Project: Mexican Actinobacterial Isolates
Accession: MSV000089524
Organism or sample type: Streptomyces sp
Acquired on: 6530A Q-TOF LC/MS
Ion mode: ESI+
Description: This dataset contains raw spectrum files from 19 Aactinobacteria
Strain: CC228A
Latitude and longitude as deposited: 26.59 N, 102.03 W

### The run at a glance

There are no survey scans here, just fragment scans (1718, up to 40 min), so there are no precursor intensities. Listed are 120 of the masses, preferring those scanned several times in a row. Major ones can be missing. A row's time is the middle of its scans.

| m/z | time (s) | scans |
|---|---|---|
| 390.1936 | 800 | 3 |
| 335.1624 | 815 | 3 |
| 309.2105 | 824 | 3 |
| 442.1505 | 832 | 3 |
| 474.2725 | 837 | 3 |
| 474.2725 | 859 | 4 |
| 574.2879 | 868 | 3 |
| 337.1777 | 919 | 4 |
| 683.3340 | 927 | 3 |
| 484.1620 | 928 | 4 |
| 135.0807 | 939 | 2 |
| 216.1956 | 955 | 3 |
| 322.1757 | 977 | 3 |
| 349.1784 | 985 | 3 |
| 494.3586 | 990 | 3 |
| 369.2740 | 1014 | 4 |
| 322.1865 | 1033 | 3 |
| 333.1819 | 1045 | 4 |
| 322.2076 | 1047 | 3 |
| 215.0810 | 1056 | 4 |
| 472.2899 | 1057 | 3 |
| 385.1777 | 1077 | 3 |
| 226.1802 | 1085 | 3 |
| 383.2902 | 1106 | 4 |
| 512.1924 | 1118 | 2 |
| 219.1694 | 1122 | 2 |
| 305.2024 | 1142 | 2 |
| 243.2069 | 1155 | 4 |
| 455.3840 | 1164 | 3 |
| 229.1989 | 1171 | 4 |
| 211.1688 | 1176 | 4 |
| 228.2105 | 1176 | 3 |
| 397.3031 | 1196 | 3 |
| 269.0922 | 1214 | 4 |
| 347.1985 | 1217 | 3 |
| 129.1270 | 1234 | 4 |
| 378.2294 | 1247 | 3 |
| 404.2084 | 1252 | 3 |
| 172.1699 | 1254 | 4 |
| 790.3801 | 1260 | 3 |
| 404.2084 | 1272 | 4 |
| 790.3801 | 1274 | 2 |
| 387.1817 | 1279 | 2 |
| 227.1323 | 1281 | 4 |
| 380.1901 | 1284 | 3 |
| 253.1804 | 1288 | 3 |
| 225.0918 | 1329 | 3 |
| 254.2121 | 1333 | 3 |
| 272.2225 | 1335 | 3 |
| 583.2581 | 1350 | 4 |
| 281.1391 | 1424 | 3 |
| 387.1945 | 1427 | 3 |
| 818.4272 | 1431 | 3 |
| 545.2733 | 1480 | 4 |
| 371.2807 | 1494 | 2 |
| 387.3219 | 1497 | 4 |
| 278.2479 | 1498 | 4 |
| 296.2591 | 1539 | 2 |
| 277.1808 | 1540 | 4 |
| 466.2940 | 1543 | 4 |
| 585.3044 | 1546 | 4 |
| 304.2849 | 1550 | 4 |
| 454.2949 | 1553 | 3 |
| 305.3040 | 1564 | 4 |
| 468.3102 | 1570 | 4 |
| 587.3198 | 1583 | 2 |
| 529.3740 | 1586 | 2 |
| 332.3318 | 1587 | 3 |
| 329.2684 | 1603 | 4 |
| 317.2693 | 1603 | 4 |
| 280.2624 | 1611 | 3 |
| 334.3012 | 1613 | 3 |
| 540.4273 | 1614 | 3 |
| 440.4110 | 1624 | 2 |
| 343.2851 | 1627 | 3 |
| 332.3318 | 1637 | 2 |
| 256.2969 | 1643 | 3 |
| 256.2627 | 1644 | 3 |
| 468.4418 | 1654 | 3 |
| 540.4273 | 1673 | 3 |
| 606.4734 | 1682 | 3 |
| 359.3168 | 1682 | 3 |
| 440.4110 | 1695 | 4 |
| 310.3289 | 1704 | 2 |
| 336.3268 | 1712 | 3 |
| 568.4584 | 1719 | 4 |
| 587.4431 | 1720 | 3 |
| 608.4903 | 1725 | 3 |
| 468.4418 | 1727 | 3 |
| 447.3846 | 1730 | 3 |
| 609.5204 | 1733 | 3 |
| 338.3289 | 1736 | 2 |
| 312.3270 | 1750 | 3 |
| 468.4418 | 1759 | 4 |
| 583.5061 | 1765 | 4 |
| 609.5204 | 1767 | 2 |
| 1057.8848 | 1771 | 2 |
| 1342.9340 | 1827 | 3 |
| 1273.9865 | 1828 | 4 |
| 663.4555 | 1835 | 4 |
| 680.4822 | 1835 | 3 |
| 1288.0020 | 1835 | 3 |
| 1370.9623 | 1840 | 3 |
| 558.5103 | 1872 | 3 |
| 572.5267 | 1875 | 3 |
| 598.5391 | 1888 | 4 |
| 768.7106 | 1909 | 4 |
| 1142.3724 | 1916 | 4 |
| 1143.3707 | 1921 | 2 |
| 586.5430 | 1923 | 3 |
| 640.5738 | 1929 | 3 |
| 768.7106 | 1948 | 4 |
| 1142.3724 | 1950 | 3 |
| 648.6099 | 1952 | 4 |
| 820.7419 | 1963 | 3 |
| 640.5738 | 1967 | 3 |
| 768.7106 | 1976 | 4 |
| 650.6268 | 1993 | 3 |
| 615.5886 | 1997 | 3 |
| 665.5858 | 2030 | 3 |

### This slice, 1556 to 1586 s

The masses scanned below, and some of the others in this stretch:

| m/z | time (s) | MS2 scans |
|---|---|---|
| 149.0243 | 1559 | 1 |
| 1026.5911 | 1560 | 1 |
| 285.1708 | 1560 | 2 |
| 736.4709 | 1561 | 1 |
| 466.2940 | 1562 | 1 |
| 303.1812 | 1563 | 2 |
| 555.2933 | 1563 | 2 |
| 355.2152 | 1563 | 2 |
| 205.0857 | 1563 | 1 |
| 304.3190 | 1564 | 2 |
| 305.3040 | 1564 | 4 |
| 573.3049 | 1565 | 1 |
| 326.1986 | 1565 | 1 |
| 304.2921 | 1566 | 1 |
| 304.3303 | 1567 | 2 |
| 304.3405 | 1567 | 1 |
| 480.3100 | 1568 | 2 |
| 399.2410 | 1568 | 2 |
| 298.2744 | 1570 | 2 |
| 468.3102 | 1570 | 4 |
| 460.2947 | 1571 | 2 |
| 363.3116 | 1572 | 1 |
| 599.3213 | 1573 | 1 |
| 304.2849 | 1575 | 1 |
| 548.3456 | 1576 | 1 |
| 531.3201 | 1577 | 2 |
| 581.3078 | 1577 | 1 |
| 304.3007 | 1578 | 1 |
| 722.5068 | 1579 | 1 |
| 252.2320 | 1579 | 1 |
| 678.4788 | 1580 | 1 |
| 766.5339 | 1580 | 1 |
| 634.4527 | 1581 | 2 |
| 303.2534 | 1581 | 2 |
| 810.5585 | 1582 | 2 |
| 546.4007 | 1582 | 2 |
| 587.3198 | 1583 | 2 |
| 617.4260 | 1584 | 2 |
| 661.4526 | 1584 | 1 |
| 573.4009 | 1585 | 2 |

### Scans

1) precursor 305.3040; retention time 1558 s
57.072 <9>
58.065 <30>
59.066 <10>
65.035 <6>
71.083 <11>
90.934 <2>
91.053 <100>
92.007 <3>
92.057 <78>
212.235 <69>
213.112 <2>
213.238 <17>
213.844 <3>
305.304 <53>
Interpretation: Composition C21H38N+; not identified further. What was isolated is the M+1 isotope of that ion.

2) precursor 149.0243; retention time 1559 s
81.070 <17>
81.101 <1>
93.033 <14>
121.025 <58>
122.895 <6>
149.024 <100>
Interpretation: Ion formula probably C8H5O3+.

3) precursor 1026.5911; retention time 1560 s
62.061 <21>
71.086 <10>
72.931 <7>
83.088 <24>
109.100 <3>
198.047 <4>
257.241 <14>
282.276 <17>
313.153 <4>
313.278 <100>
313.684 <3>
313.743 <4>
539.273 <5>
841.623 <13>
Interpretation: By mass alone: 71.086 C5H11+, 62.061 C2H8NO+. No formula scored well. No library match.

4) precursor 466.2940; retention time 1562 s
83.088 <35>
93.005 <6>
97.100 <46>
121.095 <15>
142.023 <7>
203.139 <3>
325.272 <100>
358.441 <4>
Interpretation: [M+H]+ of LPE 17:1, C22H44NO7P (rule-based lipid annotation).

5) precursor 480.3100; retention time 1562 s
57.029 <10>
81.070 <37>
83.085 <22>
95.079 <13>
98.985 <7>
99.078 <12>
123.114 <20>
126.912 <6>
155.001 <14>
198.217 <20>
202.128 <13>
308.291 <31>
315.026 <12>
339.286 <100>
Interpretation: Assigned product ions: 339.286 C21H39O3+, 81.070 C6H9+. [M+H]+ of LPE 18:1, C23H46NO7P (rule-based lipid annotation).

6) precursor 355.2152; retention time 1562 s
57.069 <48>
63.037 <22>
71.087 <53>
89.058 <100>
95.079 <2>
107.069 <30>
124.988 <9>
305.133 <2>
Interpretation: Fragments: 107.069 C4H11O3+, 89.058 C4H9O2+, 71.087 C5H11+, 57.069 C4H9+. Tentatively 2-(2-dodecoxyethoxy)ethyl hydrogen sulfate, CCCCCCCCCCCCOCCOCCOS(=O)(=O)O or a related isomer (C16H34O6S, [M+H]+). Confidence 0.69. Likely class: Organic sulfuric acids and derivatives.

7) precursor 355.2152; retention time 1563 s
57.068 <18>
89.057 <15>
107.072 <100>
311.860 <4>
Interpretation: Tentatively 2-(2-dodecoxyethoxy)ethyl hydrogen sulfate, CCCCCCCCCCCCOCCOCCOS(=O)(=O)O or a related isomer (C16H34O6S, [M+H]+). Confidence 0.67. Likely class: Organic sulfuric acids and derivatives. This scan alone may not settle the call.

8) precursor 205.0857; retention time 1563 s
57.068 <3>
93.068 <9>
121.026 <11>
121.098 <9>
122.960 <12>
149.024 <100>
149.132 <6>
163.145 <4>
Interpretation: Precursor loses C4H8 to 149.024. Composition C12H13O3+; not identified further. Confidence 0.99.

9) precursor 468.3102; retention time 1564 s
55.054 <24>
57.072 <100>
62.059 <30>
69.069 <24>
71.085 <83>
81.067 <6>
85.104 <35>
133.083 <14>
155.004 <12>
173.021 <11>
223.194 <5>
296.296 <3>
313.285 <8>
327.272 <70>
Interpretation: Composition C22H47NO7P+; not identified further. Confidence 0.95. Likely class: Glycerophospholipids. This scan alone may not settle the call.

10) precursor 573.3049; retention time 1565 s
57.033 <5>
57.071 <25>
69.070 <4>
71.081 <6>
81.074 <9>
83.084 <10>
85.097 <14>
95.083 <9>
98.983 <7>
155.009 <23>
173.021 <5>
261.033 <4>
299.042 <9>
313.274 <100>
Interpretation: Assigned ions: 313.274 C19H37O3+, 155.009 C3H8O5P+, 83.084 C6H11+, 57.071 C4H9+. Likely the lipid LPI 16:0 (C25H49O12P, [M+H]+). Confidence 0.76.

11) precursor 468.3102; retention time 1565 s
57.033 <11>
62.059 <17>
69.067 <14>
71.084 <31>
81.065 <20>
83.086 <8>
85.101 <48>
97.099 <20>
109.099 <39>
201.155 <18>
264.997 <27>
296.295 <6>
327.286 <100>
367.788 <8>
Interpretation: Peaks explained: 327.286 C20H39O3+, 85.101 C6H13+. Lipid: LPE 17:0 (C22H46NO7P, [M+H]+). Branching and the place of the chain on the backbone are not determined.

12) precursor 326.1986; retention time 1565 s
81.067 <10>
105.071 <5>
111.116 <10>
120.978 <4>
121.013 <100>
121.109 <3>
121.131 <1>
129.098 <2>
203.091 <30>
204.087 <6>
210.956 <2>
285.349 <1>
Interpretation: By mass alone: 111.116 C8H15+. Tentative formulas, best first: C17H28NO5+, score 0.28. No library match.

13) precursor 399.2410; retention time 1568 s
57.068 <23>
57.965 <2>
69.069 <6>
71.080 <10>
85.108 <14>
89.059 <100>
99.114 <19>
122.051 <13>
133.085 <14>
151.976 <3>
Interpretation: Tentatively 2-[2-(2-dodecoxyethoxy)ethoxy]ethyl hydrogen sulfate, CCCCCCCCCCCCOCCOCCOCCOS(=O)(=O)O or a related isomer (C18H38O7S, [M+H]+). Confidence 0.57. Likely class: Organic sulfuric acids and derivatives.

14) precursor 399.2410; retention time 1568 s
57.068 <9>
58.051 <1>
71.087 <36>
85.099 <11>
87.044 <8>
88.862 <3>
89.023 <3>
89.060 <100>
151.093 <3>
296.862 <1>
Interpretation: Tentatively 2-[2-(2-dodecoxyethoxy)ethoxy]ethyl hydrogen sulfate, CCCCCCCCCCCCOCCOCCOCCOS(=O)(=O)O or a related isomer (C18H38O7S, [M+H]+). Confidence 0.60. Likely class: Organic sulfuric acids and derivatives.

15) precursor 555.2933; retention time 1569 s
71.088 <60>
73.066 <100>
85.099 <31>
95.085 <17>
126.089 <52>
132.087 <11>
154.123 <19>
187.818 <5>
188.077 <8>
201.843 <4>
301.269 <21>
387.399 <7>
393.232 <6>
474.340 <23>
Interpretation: Composition C25H48O11P+; not identified further. Another ion of the same compound would help confirm this. Much of the strong signal is not assigned to this ion.

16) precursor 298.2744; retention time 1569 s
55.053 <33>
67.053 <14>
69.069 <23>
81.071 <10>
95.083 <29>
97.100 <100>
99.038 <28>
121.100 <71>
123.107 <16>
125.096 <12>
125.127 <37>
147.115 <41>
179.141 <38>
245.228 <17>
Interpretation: Assigned ions: 121.100 C9H13+, 97.100 C7H13+, 69.069 C5H9+, 55.053 C4H7+. Composition C18H36NO2+; not identified further. Confidence 0.91.

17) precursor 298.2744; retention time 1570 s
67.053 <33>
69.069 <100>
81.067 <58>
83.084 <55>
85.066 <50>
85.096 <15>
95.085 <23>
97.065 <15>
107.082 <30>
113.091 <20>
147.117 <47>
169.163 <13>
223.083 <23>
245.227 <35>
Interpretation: Composition C18H36NO2+; not identified further. Confidence 0.96.

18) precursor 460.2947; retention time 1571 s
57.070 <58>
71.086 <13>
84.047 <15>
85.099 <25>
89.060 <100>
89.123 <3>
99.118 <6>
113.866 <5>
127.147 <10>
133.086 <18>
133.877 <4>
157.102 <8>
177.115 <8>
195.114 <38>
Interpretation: By mass alone: 127.147 C9H19+, 99.118 C7H15+, 89.060 C4H9O2+, 71.086 C5H11+, 57.070 C4H9+. Commonly read as 89.060 (polyethylene glycol unit), though other structures fit. No formula scored well. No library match.

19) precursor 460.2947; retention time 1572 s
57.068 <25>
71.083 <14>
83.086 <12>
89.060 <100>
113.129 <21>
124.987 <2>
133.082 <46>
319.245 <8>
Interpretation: By mass alone: 89.060 C4H9O2+, 83.086 C6H11+, 57.068 C4H9+. Commonly read as 89.060 (polyethylene glycol unit), though other structures fit. No formula scored well. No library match.

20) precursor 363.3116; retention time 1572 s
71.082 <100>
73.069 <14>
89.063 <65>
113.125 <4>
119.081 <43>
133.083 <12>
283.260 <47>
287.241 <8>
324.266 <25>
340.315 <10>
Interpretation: Ion formula probably C20H43O5+. Much of the strong signal is not assigned to this ion.

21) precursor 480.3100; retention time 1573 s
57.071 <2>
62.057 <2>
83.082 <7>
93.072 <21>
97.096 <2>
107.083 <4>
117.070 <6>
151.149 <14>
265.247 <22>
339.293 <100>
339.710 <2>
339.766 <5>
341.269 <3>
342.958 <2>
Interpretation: Fragment formulas: 339.293 C21H39O3+, 151.149 C11H19+, 117.070 C9H9+. LPE 18:1, C23H46NO7P, [M+H]+; lysophosphatidylethanolamine by its class-specific fragments.

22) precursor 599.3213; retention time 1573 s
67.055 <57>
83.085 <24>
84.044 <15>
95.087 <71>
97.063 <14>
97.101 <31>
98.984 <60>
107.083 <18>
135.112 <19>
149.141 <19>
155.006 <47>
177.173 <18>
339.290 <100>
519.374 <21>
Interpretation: Peaks explained: 339.290 C21H39O3+, 98.984 H4O4P+, 97.101 C7H13+, 95.087 C7H11+, 83.085 C6H11+, 67.055 C5H7+. Likely the lipid LPI 18:1 (C27H51O12P, [M+H]+). Confidence 0.75.

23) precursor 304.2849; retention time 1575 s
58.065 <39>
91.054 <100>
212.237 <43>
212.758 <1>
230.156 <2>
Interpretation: Tentative formulas, best first: C17H38NO3+, score 0.52. Under C17H38NO3+: fragments: 212.237 C14H30N+, 91.054 C7H7+, 58.065 C3H8N+. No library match.

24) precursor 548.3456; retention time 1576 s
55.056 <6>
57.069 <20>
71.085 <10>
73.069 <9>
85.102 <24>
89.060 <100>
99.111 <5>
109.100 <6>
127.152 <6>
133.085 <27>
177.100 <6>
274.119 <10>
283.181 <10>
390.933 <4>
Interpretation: Tentatively CCCCCCCCCCCCOCCOCCOCCOCCOCCOCCOS(=O)(=O)O or a related isomer (C24H50O10S, [M+NH4]+). Confidence 0.60. Likely class: Organic sulfuric acids and derivatives.

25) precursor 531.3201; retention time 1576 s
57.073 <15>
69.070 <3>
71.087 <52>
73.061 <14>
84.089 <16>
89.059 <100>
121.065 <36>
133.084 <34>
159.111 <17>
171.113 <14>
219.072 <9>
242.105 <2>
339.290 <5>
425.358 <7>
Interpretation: Comes out with scan 24, and the two masses fit one molecule, C24H50O10S, as [M+NH4]+ there and [M+H]+ here. Assigned product ions: 121.065 C8H9O+, 89.059 C4H9O2+, 71.087 C5H11+. Tentatively CCCCCCCCCCCCOCCOCCOCCOCCOCCOCCOS(=O)(=O)O or a related isomer (C24H50O10S, [M+H]+). Confidence 0.67.

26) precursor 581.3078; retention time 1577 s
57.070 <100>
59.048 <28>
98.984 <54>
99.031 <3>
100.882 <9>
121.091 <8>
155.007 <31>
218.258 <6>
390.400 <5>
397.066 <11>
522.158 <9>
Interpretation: Ion formula probably C27H50O11P+. Another ion of the same compound would help confirm this. Confidence 0.90.

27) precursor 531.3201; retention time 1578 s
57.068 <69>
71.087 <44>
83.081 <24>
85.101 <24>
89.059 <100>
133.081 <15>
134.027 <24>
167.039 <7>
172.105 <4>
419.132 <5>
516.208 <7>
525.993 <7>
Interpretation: Appears at about the same time as scan 24, and together they fit one molecule, C24H50O10S, as [M+NH4]+ there and [M+H]+ here. Fragment formulas: 167.039 C5H11O4S+, 89.059 C4H9O2+, 85.101 C6H13+, 71.087 C5H11+, 57.068 C4H9+. Tentatively CCCCCCCCCCCCOCCOCCOCCOCCOCCOCCOS(=O)(=O)O or a related isomer (C24H50O10S, [M+H]+). Confidence 0.69.

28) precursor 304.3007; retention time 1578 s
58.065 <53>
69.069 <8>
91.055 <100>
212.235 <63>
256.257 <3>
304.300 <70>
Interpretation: [M]+ of C21H38N: Benzododecinium, CCCCCCCCCCCC[N+](C)(C)Cc1ccccc1, or an isomer much like it. Confidence 0.97. Likely class: Benzene and substituted derivatives.

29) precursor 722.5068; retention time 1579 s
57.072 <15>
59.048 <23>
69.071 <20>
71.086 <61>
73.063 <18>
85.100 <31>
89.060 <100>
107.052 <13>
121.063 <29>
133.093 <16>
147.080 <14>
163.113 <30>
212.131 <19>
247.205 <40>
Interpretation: Fragments: 247.205 C17H27O+, 163.113 C11H15O+, 89.060 C4H9O2+, 85.100 C6H13+, 71.086 C5H11+, 59.048 C3H7O+. [M+NH4]+ of C37H68O12; best candidate, uncertain: CCCCCCCCCc1ccc(OCCOCCOCCOCCOCCOCCOCCOCCOCCOCCOCCO)cc1. Confidence 0.68.
Ranked candidates for C37H68O12 [M+NH4]+:
CCCCCCCCCc1ccc(OCCOCCOCCOCCOCCOCCOCCOCCOCCOCCOCCO)cc1 68%
CCCCCCC(C)(C)c1ccc(OCCOCCOCCOCCOCCOCCOCCOCCOCCOCCOCCO)cc1 5%
CCC(C)CCC(CC)c1ccc(OCCOCCOCCOCCOCCOCCOCCOCCOCCOCCOCCO)cc1 4%
CCCCCC(C)(CC)c1ccc(OCCOCCOCCOCCOCCOCCOCCOCCOCCOCCOCCO)cc1 3%
none of these 20%

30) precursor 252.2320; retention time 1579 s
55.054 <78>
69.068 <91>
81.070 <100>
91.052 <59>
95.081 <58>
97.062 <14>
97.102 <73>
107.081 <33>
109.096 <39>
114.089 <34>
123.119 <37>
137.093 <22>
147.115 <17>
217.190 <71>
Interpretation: Ion formula probably C16H30NO+. Much of the strong signal is not assigned to this ion.

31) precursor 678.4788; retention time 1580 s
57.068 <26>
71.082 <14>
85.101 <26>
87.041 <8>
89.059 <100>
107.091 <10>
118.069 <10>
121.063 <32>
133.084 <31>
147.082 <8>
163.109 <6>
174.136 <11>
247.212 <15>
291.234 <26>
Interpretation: Likely formula C35H64O11 ([M+NH4]+, ion C35H68NO11+). Confidence 0.96.
Ranked candidates for C35H64O11 [M+NH4]+:
CCCCCCCCCc1ccc(OCCOCCOCCOCCOCCOCCOCCOCCOCCOCCO)cc1 29%
CCCCCCC(C)(C)c1ccc(OCCOCCOCCOCCOCCOCCOCCOCCOCCOCCO)cc1 14%
CC(C)C(C)CC(C)(C)c1ccc(OCCOCCOCCOCCOCCOCCOCCOCCOCCOCCO)cc1 6%
CC(C)CCCCCCc1ccc(OCCOCCOCCOCCOCCOCCOCCOCCOCCOCCO)cc1 3%
none of these 48%

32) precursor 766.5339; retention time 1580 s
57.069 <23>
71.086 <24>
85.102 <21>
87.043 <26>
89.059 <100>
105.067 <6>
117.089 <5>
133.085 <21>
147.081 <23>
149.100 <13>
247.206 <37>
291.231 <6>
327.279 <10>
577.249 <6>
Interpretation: Tentatively CCCCCCCCCc1ccc(OCCOCCOCCOCCOCCOCCOCCOCCOCCOCCOCCOCCO)cc1 or a related isomer (C39H72O13, [M+NH4]+). Confidence 0.53. Likely class: Phenol ethers.
Ranked candidates for C39H72O13 [M+NH4]+:
CCCCCCCCCc1ccc(OCCOCCOCCOCCOCCOCCOCCOCCOCCOCCOCCOCCO)cc1 17%
CCCCCCC(C)(C)c1ccc(OCCOCCOCCOCCOCCOCCOCCOCCOCCOCCOCCOCCO)cc1 10%
CCC(C)CCC(CC)c1ccc(OCCOCCOCCOCCOCCOCCOCCOCCOCCOCCOCCOCCO)cc1 6%
CCCCC(CCCC)c1ccc(OCCOCCOCCOCCOCCOCCOCCOCCOCCOCCOCCOCCO)cc1 3%
none of these 64%

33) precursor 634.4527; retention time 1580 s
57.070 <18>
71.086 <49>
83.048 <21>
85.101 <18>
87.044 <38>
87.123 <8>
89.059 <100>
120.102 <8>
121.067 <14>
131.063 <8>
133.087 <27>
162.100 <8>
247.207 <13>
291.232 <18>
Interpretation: Fragments: 133.087 C6H13O3+, 89.059 C4H9O2+, 87.044 C4H7O2+, 85.101 C6H13+, 83.048 C5H7O+, 71.086 C5H11+. Composition C33H64NO10+; not identified further. Confidence 1.00.

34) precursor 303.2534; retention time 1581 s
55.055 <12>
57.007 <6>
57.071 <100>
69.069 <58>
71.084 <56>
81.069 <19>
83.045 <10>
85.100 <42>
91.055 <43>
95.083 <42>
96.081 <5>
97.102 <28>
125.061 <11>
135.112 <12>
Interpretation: A weak lead: MG 14:0, C17H34O4, [M+H]+. Confidence 0.53.

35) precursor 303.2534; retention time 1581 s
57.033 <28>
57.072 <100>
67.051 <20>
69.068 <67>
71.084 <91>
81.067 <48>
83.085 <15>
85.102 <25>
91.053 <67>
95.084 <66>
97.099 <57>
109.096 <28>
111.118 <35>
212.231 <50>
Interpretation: Composition C17H35O4+; not identified further. This scan alone may not settle the call. Confidence 0.98.

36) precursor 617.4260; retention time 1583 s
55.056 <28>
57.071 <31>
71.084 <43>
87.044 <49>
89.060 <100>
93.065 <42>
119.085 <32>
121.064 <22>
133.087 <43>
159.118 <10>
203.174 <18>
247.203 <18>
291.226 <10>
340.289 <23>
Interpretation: [M+H]+ of C33H60O10: Nonoxynol-9, CCCCCCCCCc1ccc(OCCOCCOCCOCCOCCOCCOCCOCCOCCO)cc1, or an isomer much like it. Confidence 0.92. Likely class: Phenol ethers.
Ranked candidates for C33H60O10 [M+H]+:
Nonoxynol-9, CCCCCCCCCc1ccc(OCCOCCOCCOCCOCCOCCOCCOCCOCCO)cc1 35%
CCC(C)CC(C)(CC)c1ccc(OCCOCCOCCOCCOCCOCCOCCOCCOCCO)cc1 4%
none of these 61%

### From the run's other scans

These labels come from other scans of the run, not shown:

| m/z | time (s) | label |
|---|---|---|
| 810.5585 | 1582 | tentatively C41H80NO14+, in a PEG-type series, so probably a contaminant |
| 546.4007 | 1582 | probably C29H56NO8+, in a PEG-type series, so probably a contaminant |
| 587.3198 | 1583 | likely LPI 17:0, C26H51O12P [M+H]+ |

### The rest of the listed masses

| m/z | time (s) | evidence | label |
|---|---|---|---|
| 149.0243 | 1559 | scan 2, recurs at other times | tentatively C8H5O3+ (perhaps background, or a peak's tail) |
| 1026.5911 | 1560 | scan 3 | not assigned |
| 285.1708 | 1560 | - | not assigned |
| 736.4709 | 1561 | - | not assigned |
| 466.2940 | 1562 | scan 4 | LPE 17:1, C22H44NO7P [M+H]+ |
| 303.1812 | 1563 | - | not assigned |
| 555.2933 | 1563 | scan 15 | probably C25H48O11P+ (the spectrum may be mixed) |
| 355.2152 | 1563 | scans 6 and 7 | tentatively 2-(2-dodecoxyethoxy)ethyl hydrogen sulfate or an isomer, C16H34O6S [M+H]+, usually a lab contaminant |
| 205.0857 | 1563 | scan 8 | C12H13O3+ |
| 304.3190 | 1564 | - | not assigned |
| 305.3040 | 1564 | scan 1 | perhaps an isotope peak of C21H38N+ |
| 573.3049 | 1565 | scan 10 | likely LPI 16:0, C25H49O12P [M+H]+ |
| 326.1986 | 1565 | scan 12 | not assigned |
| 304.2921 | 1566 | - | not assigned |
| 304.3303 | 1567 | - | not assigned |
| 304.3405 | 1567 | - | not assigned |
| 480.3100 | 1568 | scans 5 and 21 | LPE 18:1, C23H46NO7P [M+H]+ |
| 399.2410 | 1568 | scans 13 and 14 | tentatively 2-[2-(2-dodecoxyethoxy)ethoxy]ethyl hydrogen sulfate or an isomer, C18H38O7S [M+H]+, usually a lab contaminant |
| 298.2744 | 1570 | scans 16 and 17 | C18H36NO2+ |
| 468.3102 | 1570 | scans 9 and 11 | LPE 17:0, C22H46NO7P [M+H]+ |
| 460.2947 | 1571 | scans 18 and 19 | not assigned |
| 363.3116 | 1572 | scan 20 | tentatively C20H43O5+ (the spectrum may be mixed) |
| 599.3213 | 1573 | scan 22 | likely LPI 18:1, C27H51O12P [M+H]+ |
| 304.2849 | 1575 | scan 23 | not assigned |
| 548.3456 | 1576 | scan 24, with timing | probably [M+NH4]+ of the molecule that gives 531.3201 (tentatively CCCCCCCCCCCCOCCOCCOCCOCCOCCOCCOS(=O)(=O)O or an isomer), usually a lab contaminant |
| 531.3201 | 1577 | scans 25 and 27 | tentatively CCCCCCCCCCCCOCCOCCOCCOCCOCCOCCOS(=O)(=O)O or an isomer, C24H50O10S [M+H]+, usually a lab contaminant |
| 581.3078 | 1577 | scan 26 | tentatively C27H50O11P+ |
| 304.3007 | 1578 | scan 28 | Benzododecinium or an isomer, C21H38N [M]+, usually a lab contaminant |
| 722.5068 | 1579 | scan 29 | tentatively CCCCCCCCCc1ccc(OCCOCCOCCOCCOCCOCCOCCOCCOCCOCCOCCO)cc1, C37H68O12 [M+NH4]+, usually a lab contaminant |
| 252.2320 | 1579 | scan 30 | tentatively C16H30NO+ (the spectrum may be mixed) |
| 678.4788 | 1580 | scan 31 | probably C35H64O11 [M+NH4]+, in a PEG-type series, so probably a contaminant |
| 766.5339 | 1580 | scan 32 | tentatively CCCCCCCCCc1ccc(OCCOCCOCCOCCOCCOCCOCCOCCOCCOCCOCCOCCO)cc1 or an isomer, C39H72O13 [M+NH4]+, usually a lab contaminant |
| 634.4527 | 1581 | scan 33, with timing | probably [M+NH4]+ of the molecule that gives 617.4260 (Nonoxynol-9 or an isomer), usually a lab contaminant |
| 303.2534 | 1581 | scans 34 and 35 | tentatively MG 14:0, C17H34O4 [M+H]+ |
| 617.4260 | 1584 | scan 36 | Nonoxynol-9 or an isomer, C33H60O10 [M+H]+, usually a lab contaminant |
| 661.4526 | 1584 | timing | probably [M+H]+ of the molecule that gives 678.4788 (C35H64O11), in a PEG-type series, so probably a contaminant |
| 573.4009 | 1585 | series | probably a PEG-type polymer or detergent, in a series 44.026 Da apart in neutral mass |

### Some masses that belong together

- At 1577 s, 2 masses probably come from one molecule, tentatively CCCCCCCCCCCCOCCOCCOCCOCCOCCOCCOS(=O)(=O)O or an isomer (C24H50O10S), usually a lab contaminant: 531.3201 [M+H]+ and 548.3456 [M+NH4]+.
- At 1580 s, 2 masses probably come from one molecule, C35H64O11, in a PEG-type series, so probably a contaminant: 678.4788 [M+NH4]+ and 661.4526 [M+H]+.
- At 1584 s, 2 masses probably come from one molecule, Nonoxynol-9 or an isomer (C33H60O10), usually a lab contaminant: 617.4260 [M+H]+ and 634.4527 [M+NH4]+.